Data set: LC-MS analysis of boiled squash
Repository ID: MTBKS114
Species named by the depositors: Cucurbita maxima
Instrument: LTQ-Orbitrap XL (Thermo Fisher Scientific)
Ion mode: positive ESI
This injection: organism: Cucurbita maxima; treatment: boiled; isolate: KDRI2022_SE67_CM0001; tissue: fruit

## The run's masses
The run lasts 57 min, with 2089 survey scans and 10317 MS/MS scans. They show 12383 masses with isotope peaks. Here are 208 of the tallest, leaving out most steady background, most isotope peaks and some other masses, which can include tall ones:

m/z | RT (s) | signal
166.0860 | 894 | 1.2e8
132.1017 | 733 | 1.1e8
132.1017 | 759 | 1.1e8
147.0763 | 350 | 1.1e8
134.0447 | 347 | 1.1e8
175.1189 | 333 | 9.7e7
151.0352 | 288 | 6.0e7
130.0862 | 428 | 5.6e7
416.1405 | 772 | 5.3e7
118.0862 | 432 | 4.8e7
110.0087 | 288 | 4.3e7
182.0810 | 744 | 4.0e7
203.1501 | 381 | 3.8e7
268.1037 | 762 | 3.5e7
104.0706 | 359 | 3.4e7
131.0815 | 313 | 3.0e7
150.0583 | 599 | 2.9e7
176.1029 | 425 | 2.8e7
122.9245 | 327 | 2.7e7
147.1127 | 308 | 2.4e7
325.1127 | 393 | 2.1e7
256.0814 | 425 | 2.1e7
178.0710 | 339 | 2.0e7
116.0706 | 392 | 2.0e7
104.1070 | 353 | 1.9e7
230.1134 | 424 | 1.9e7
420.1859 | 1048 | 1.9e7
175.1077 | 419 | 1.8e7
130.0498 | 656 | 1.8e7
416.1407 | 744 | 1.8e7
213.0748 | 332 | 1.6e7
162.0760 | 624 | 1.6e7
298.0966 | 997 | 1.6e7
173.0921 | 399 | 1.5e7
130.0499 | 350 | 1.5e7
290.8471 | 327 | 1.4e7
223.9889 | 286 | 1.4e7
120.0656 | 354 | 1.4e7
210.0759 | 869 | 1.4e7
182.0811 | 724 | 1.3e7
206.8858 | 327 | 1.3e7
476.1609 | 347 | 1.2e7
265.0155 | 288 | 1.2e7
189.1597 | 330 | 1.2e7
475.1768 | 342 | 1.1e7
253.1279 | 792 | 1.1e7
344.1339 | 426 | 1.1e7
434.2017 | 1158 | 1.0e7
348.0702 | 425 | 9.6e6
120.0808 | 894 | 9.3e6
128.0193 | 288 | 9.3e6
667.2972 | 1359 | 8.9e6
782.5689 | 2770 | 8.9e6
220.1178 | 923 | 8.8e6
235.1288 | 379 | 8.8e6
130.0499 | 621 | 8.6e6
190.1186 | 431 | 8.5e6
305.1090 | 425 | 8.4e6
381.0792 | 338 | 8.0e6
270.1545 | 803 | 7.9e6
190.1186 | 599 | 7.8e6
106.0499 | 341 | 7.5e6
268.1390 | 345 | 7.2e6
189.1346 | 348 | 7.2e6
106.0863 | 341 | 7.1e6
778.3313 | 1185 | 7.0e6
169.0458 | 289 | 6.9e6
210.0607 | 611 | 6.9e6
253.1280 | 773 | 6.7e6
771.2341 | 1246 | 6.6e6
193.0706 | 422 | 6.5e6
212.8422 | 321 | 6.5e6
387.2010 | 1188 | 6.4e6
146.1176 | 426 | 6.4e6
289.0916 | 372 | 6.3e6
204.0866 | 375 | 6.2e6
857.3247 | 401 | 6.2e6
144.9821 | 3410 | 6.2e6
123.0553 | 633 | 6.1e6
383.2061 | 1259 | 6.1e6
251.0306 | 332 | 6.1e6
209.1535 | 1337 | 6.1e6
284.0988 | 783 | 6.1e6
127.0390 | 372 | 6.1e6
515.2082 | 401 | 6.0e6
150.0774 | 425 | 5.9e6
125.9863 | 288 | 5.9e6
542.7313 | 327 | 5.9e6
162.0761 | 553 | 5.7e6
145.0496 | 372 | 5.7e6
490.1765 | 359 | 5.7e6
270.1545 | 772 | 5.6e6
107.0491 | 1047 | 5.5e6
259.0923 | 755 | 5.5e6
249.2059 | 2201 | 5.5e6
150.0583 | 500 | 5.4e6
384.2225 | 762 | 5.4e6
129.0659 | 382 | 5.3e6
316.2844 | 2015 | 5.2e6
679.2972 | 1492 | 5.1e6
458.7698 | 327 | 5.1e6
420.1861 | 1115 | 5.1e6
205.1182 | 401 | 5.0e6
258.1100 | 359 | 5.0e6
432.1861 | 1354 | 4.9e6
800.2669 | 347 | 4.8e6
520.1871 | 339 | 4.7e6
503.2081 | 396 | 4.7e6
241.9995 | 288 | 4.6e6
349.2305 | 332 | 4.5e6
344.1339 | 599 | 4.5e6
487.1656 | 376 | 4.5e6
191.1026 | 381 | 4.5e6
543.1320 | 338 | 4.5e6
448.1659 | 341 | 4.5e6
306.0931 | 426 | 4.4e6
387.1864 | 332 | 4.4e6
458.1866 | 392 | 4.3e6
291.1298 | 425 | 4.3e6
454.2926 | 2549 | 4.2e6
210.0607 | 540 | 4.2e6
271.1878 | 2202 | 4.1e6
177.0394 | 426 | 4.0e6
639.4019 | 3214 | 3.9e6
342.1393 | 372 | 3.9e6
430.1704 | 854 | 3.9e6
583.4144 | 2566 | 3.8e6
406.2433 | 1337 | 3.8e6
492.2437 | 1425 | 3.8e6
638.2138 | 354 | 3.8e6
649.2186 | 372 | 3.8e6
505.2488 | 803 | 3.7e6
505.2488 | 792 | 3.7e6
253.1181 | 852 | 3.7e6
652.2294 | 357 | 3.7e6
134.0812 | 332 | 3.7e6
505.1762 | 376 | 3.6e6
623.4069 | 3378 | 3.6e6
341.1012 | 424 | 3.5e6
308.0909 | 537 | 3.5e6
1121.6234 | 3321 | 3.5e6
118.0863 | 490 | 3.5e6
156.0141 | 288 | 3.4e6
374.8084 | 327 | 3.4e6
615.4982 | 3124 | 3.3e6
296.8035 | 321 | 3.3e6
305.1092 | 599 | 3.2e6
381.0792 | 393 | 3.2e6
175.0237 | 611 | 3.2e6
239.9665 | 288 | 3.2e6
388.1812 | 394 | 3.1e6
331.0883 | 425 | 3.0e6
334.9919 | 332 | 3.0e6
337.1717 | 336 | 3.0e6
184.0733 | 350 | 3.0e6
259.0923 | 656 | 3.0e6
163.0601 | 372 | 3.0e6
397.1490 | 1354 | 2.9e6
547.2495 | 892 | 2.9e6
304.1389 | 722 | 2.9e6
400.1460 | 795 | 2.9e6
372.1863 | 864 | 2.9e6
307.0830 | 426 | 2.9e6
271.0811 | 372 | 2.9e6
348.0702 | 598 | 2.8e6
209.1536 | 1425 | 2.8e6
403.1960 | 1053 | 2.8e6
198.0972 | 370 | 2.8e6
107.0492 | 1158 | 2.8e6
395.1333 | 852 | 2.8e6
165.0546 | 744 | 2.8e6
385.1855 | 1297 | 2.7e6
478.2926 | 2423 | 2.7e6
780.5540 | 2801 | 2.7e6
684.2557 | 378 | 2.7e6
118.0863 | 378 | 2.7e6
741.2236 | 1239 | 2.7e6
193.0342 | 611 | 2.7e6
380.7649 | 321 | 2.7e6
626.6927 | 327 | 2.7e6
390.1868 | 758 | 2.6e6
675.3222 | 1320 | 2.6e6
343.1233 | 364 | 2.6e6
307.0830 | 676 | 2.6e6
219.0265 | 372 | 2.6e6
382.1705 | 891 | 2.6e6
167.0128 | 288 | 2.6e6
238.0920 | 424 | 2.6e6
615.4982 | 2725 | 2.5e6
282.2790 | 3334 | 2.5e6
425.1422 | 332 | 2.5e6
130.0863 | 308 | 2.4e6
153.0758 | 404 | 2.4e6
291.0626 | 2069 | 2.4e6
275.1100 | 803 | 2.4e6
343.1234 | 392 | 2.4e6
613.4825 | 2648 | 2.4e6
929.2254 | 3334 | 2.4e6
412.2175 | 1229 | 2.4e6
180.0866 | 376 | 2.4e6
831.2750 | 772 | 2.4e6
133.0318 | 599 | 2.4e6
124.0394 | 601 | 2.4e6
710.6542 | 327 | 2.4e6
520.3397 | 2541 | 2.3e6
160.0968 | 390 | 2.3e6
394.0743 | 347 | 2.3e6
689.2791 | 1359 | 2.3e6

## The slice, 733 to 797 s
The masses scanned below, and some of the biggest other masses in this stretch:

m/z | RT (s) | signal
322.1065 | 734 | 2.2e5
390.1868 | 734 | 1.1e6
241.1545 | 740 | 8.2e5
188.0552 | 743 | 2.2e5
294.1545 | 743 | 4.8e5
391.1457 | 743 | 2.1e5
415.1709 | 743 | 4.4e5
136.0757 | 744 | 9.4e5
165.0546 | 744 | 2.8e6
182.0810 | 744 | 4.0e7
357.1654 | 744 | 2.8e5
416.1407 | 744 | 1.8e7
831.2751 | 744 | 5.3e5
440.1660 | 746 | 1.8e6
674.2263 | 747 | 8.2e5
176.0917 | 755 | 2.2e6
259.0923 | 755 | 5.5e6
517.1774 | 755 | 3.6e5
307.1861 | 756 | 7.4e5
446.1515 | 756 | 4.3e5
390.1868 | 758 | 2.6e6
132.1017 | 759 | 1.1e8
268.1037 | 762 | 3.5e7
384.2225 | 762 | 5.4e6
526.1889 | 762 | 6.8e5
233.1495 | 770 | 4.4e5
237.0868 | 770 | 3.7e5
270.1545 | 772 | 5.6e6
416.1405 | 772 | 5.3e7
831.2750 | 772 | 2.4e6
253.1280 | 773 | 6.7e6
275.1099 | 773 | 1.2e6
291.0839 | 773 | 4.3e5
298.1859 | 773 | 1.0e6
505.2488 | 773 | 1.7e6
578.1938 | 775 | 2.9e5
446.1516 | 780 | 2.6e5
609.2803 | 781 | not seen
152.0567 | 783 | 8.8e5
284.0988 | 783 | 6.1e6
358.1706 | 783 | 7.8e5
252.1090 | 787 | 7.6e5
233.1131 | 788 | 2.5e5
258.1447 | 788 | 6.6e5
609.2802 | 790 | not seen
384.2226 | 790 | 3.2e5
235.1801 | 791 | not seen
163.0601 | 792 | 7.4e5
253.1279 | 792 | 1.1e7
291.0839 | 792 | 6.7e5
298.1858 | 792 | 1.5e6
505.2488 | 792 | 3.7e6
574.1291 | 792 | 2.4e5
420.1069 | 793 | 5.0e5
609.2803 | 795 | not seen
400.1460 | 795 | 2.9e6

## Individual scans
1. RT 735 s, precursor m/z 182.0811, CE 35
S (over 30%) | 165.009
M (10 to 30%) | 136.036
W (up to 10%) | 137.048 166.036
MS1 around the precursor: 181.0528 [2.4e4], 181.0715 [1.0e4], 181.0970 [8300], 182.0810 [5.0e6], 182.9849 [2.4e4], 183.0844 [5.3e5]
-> The ion is C9H12NO3+. This scan alone may not settle the call. Much of the strong signal is not assigned to this ion.

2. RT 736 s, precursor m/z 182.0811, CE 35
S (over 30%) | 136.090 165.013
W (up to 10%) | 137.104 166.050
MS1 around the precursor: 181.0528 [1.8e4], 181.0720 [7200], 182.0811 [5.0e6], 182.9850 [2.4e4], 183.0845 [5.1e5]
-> Ion formula probably C9H12NO3+. This scan alone may not settle the call. Much of the strong signal is not assigned to this ion.

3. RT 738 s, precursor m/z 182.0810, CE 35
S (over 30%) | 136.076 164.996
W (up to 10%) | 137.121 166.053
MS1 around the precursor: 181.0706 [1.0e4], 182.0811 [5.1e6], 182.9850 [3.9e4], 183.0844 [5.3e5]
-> Ion formula probably C9H12NO3+. This scan alone may not settle the call. Much of the strong signal is not assigned to this ion.

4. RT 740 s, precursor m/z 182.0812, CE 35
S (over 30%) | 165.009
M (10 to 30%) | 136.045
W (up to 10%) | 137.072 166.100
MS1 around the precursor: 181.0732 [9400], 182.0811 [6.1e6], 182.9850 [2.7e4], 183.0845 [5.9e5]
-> Ion formula probably C9H12NO3+. This scan alone may not settle the call. Much of the strong signal is not assigned to this ion.

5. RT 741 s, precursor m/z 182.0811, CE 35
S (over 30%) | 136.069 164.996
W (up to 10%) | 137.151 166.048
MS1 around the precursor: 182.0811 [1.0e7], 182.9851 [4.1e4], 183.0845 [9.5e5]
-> Ion formula probably C9H12NO3+. This scan alone may not settle the call. Much of the strong signal is not assigned to this ion.

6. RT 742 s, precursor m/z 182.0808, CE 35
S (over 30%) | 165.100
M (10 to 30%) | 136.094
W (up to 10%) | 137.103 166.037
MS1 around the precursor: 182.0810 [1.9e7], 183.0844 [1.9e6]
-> Ion formula probably C9H12NO3+. This scan alone may not settle the call. Much of the strong signal is not assigned to this ion.

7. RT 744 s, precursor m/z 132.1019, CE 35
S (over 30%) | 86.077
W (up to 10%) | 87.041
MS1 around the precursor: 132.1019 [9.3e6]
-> The ion is C6H14NO2+. This scan alone may not settle the call. Much of the strong signal is not assigned to this ion.

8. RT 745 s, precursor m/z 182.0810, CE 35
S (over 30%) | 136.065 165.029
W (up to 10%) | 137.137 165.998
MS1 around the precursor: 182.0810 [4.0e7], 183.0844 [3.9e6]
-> Ion formula probably C9H12NO3+. This scan alone may not settle the call. Much of the strong signal is not assigned to this ion.

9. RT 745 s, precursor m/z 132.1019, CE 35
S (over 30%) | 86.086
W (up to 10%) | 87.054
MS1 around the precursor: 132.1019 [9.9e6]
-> The ion is C6H14NO2+. This scan alone may not settle the call. Much of the strong signal is not assigned to this ion.

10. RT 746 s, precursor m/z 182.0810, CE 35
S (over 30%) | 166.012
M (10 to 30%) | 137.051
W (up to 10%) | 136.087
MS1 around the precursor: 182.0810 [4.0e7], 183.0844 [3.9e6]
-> The ion is C9H12NO3+. This scan alone may not settle the call. Much of the strong signal is not assigned to this ion.

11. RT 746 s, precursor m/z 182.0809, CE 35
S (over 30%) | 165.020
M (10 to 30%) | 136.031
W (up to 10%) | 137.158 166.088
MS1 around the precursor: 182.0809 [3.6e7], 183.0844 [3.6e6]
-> The ion is C9H12NO3+. This scan alone may not settle the call. Much of the strong signal is not assigned to this ion.

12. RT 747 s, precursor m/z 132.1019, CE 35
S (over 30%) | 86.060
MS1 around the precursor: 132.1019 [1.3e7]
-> The ion is C6H14NO2+. This scan alone may not settle the call.
Annotated peaks:
  86.060 C4H8NO+ (loss of C2H6O)

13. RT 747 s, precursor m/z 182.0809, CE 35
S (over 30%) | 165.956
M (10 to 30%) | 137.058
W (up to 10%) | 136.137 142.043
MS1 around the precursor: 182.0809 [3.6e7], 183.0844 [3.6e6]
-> The ion is C9H12NO3+. This scan alone may not settle the call. Much of the strong signal is not assigned to this ion.

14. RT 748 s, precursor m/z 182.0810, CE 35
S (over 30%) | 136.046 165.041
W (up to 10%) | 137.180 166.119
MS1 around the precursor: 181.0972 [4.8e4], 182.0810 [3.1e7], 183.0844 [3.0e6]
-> Ion formula probably C9H12NO3+. This scan alone may not settle the call.

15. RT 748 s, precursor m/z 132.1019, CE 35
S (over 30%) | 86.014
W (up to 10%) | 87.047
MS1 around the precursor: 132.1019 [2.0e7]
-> Ion formula probably C6H14NO2+. Much of the strong signal is not assigned to this ion.

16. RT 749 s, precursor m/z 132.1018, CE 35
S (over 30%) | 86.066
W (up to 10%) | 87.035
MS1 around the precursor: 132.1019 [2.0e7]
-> Ion formula probably C6H14NO2+. Much of the strong signal is not assigned to this ion.

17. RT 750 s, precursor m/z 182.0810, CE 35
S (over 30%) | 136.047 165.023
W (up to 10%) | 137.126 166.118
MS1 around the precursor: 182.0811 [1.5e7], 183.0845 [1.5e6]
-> Ion formula probably C9H12NO3+. This scan alone may not settle the call. Much of the strong signal is not assigned to this ion.

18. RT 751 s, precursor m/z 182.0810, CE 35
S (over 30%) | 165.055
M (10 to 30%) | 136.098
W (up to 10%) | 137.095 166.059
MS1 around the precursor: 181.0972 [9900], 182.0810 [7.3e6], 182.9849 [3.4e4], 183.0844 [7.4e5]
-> Ion formula probably C9H12NO3+.
Annotated peaks:
  165.055 C9H9O3+ (loss of NH3)

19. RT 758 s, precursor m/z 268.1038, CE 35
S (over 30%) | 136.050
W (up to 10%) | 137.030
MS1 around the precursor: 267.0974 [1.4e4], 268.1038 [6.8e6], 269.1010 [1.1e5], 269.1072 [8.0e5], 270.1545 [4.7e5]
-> Likely Adenosine, Nc1ncnc2c1ncn2C1OC(CO)C(O)C1O (C10H13N5O4, [M+H]+). This scan alone may not settle the call.
Annotated peaks:
  136.050 C6H6N3O+
Structure candidates for C10H13N5O4 [M+H]+, most likely first:
  0.76 Adenosine, Nc1ncnc2c1ncn2C1OC(CO)C(O)C1O
  0.24 something else

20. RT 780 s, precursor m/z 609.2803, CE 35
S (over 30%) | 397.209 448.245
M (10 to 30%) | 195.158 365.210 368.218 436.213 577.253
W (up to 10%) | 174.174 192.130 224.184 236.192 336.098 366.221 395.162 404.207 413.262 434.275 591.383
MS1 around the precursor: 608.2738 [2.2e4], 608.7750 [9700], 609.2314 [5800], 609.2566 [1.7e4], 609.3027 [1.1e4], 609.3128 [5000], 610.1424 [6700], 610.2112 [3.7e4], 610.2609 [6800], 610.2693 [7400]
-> Tentatively Reserpine, COC(=O)C1C2CC3c4[nH]c5cc(OC)ccc5c4CCN3CC2CC(OC(=O)c2cc(OC)c(OC)c(OC)c2)C1OC or a related isomer (C33H40N2O9, [M+H]+). Likely class: Corynanthean-type alkaloids.
Annotated peaks:
  436.213 C26H30NO5+
  577.253 C32H37N2O8+ (loss of CH4O)
Structure candidates for C33H40N2O9 [M+H]+, most likely first:
  0.44 Reserpine, COC(=O)C1C2CC3c4[nH]c5cc(OC)ccc5c4CCN3CC2CC(OC(=O)c2cc(OC)c(OC)c(OC)c2)C1OC
  0.10 Methoserpidine, COC(=O)C1C2CC3c4[nH]c5ccc(OC)cc5c4CCN3CC2CC(OC(=O)c2cc(OC)c(OC)c(OC)c2)C1OC
  0.46 something else

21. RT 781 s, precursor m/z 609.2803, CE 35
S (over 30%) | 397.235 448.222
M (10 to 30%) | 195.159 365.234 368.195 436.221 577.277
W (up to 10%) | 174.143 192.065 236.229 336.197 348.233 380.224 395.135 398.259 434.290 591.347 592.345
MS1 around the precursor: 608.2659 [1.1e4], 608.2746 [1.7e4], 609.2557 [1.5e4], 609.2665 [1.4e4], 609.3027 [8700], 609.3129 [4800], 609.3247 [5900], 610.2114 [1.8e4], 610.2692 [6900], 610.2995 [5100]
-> Tentatively Reserpine, COC(=O)C1C2CC3c4[nH]c5cc(OC)ccc5c4CCN3CC2CC(OC(=O)c2cc(OC)c(OC)c(OC)c2)C1OC or a related isomer (C33H40N2O9, [M+H]+). This scan alone may not settle the call.
Annotated peaks:
  365.234 C21H33O5+
Structure candidates for C33H40N2O9 [M+H]+, most likely first:
  0.28 Reserpine, COC(=O)C1C2CC3c4[nH]c5cc(OC)ccc5c4CCN3CC2CC(OC(=O)c2cc(OC)c(OC)c(OC)c2)C1OC
  0.14 Methoserpidine, COC(=O)C1C2CC3c4[nH]c5ccc(OC)cc5c4CCN3CC2CC(OC(=O)c2cc(OC)c(OC)c(OC)c2)C1OC
  0.58 something else

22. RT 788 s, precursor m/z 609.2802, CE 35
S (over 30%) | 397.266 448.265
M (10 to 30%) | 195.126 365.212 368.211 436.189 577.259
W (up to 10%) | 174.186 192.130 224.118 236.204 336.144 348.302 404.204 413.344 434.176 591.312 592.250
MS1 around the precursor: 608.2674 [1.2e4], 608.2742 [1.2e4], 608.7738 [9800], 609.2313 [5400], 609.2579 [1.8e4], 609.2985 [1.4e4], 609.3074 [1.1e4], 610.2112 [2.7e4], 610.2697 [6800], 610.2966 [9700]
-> Tentatively Reserpine, COC(=O)C1C2CC3c4[nH]c5cc(OC)ccc5c4CCN3CC2CC(OC(=O)c2cc(OC)c(OC)c(OC)c2)C1OC or a related isomer (C33H40N2O9, [M+H]+). This scan alone may not settle the call.
Annotated peaks:
  365.212 C24H29O3+
  448.265 C32H34NO+
  577.259 C32H37N2O8+ (loss of CH4O)
Structure candidates for C33H40N2O9 [M+H]+, most likely first:
  0.28 Reserpine, COC(=O)C1C2CC3c4[nH]c5cc(OC)ccc5c4CCN3CC2CC(OC(=O)c2cc(OC)c(OC)c(OC)c2)C1OC
  0.14 Methoserpidine, COC(=O)C1C2CC3c4[nH]c5ccc(OC)cc5c4CCN3CC2CC(OC(=O)c2cc(OC)c(OC)c(OC)c2)C1OC
  0.58 something else

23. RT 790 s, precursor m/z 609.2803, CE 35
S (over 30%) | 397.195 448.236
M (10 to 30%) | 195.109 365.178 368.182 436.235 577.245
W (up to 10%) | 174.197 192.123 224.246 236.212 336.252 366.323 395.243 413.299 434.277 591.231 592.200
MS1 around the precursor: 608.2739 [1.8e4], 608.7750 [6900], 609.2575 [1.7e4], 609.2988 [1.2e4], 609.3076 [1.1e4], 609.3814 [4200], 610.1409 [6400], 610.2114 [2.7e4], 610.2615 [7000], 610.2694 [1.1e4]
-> Tentatively Reserpine, COC(=O)C1C2CC3c4[nH]c5cc(OC)ccc5c4CCN3CC2CC(OC(=O)c2cc(OC)c(OC)c(OC)c2)C1OC (C33H40N2O9, [M+H]+). This scan alone may not settle the call.
Structure candidates for C33H40N2O9 [M+H]+, most likely first:
  0.65 Reserpine, COC(=O)C1C2CC3c4[nH]c5cc(OC)ccc5c4CCN3CC2CC(OC(=O)c2cc(OC)c(OC)c(OC)c2)C1OC
  0.15 Methoserpidine, COC(=O)C1C2CC3c4[nH]c5ccc(OC)cc5c4CCN3CC2CC(OC(=O)c2cc(OC)c(OC)c(OC)c2)C1OC
  0.20 something else

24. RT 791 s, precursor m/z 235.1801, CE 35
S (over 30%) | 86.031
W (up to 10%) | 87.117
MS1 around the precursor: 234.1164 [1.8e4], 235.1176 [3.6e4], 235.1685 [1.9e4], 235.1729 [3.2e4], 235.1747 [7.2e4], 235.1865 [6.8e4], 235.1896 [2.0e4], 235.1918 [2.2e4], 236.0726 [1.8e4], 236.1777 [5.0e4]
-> Ion formula probably C14H23N2O+. Much of the strong signal is not assigned to this ion.

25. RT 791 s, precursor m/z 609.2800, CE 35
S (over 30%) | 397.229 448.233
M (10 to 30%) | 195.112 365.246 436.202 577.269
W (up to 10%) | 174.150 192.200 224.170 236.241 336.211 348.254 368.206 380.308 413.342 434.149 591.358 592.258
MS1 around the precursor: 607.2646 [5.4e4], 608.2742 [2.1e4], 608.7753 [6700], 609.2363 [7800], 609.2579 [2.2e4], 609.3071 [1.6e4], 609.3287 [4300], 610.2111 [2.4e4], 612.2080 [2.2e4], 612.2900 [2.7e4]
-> Tentatively Reserpine, COC(=O)C1C2CC3c4[nH]c5cc(OC)ccc5c4CCN3CC2CC(OC(=O)c2cc(OC)c(OC)c(OC)c2)C1OC or a related isomer (C33H40N2O9, [M+H]+). This scan alone may not settle the call.
Annotated peaks:
  195.112 C10H15N2O2+
  368.206 C19H30NO6+
  397.229 C27H29N2O+
  448.233 C24H34NO7+
Structure candidates for C33H40N2O9 [M+H]+, most likely first:
  0.32 Reserpine, COC(=O)C1C2CC3c4[nH]c5cc(OC)ccc5c4CCN3CC2CC(OC(=O)c2cc(OC)c(OC)c(OC)c2)C1OC
  0.16 Methoserpidine, COC(=O)C1C2CC3c4[nH]c5ccc(OC)cc5c4CCN3CC2CC(OC(=O)c2cc(OC)c(OC)c(OC)c2)C1OC
  0.03 COC(=O)C1=C(OC)C(OC(=O)c2cc(OC)c(OC)c(OC)c2)CC2CN3CCC4c5ccc(OC)cc5NC4C3CC12
  0.49 something else

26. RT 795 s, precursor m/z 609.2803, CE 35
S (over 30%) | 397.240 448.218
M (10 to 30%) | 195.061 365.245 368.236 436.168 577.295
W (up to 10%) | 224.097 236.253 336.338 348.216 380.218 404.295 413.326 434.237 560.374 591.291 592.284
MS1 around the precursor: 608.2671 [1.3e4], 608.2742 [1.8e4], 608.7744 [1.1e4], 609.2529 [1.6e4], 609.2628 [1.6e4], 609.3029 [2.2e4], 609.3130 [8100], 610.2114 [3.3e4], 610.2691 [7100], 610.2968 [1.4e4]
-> Likely Reserpine, COC(=O)C1C2CC3c4[nH]c5cc(OC)ccc5c4CCN3CC2CC(OC(=O)c2cc(OC)c(OC)c(OC)c2)C1OC or a close isomer (C33H40N2O9, [M+H]+). This scan alone may not settle the call.
Annotated peaks:
  195.061 C5H11N2O6+
  368.236 C27H30N+
Structure candidates for C33H40N2O9 [M+H]+, most likely first:
  0.41 Reserpine, COC(=O)C1C2CC3c4[nH]c5cc(OC)ccc5c4CCN3CC2CC(OC(=O)c2cc(OC)c(OC)c(OC)c2)C1OC
  0.19 Methoserpidine, COC(=O)C1C2CC3c4[nH]c5ccc(OC)cc5c4CCN3CC2CC(OC(=O)c2cc(OC)c(OC)c(OC)c2)C1OC
  0.40 something else

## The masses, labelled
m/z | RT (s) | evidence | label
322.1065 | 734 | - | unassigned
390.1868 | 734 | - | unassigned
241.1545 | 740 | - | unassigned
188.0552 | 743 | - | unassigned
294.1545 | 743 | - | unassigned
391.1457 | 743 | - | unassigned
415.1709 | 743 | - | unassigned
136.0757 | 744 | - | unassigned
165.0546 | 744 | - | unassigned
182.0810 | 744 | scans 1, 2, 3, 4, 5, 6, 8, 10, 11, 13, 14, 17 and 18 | probably C9H12NO3+ (the spectrum may be mixed)
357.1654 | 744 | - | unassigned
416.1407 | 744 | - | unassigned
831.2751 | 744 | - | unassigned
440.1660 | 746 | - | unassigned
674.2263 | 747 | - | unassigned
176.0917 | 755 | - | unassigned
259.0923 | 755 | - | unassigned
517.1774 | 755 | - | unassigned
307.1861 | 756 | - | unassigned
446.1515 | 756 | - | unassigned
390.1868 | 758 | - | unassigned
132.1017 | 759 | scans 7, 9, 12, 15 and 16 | probably C6H14NO2+ (the spectrum may be mixed)
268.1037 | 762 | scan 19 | likely Adenosine, C10H13N5O4 [M+H]+
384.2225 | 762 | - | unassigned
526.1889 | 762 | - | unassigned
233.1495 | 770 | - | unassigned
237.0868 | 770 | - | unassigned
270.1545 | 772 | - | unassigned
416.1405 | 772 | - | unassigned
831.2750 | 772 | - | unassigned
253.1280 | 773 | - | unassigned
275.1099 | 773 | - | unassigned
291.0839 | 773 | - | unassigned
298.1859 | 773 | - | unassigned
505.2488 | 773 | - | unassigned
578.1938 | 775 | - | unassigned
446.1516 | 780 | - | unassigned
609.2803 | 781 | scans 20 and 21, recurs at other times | tentatively Reserpine or an isomer, C33H40N2O9 [M+H]+, often an added standard (not in the survey scan, so doubtful) (perhaps background, or a peak's tail)
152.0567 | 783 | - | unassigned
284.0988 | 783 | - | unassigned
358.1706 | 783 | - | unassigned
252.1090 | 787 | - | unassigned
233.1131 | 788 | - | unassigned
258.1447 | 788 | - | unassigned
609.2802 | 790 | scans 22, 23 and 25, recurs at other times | tentatively Reserpine or an isomer, C33H40N2O9 [M+H]+, often an added standard (not in the survey scan, so doubtful) (perhaps background, or a peak's tail)
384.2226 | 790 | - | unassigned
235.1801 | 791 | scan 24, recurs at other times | tentatively C14H23N2O+ (the spectrum may be mixed) (not in the survey scan, so doubtful) (perhaps background, or a peak's tail)
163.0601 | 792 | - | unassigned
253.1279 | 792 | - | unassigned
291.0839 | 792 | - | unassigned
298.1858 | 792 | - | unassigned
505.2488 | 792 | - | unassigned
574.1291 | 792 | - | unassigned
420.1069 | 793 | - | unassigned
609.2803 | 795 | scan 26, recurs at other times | likely Reserpine or an isomer, C33H40N2O9 [M+H]+, often an added standard (not in the survey scan, so doubtful) (perhaps background, or a peak's tail)
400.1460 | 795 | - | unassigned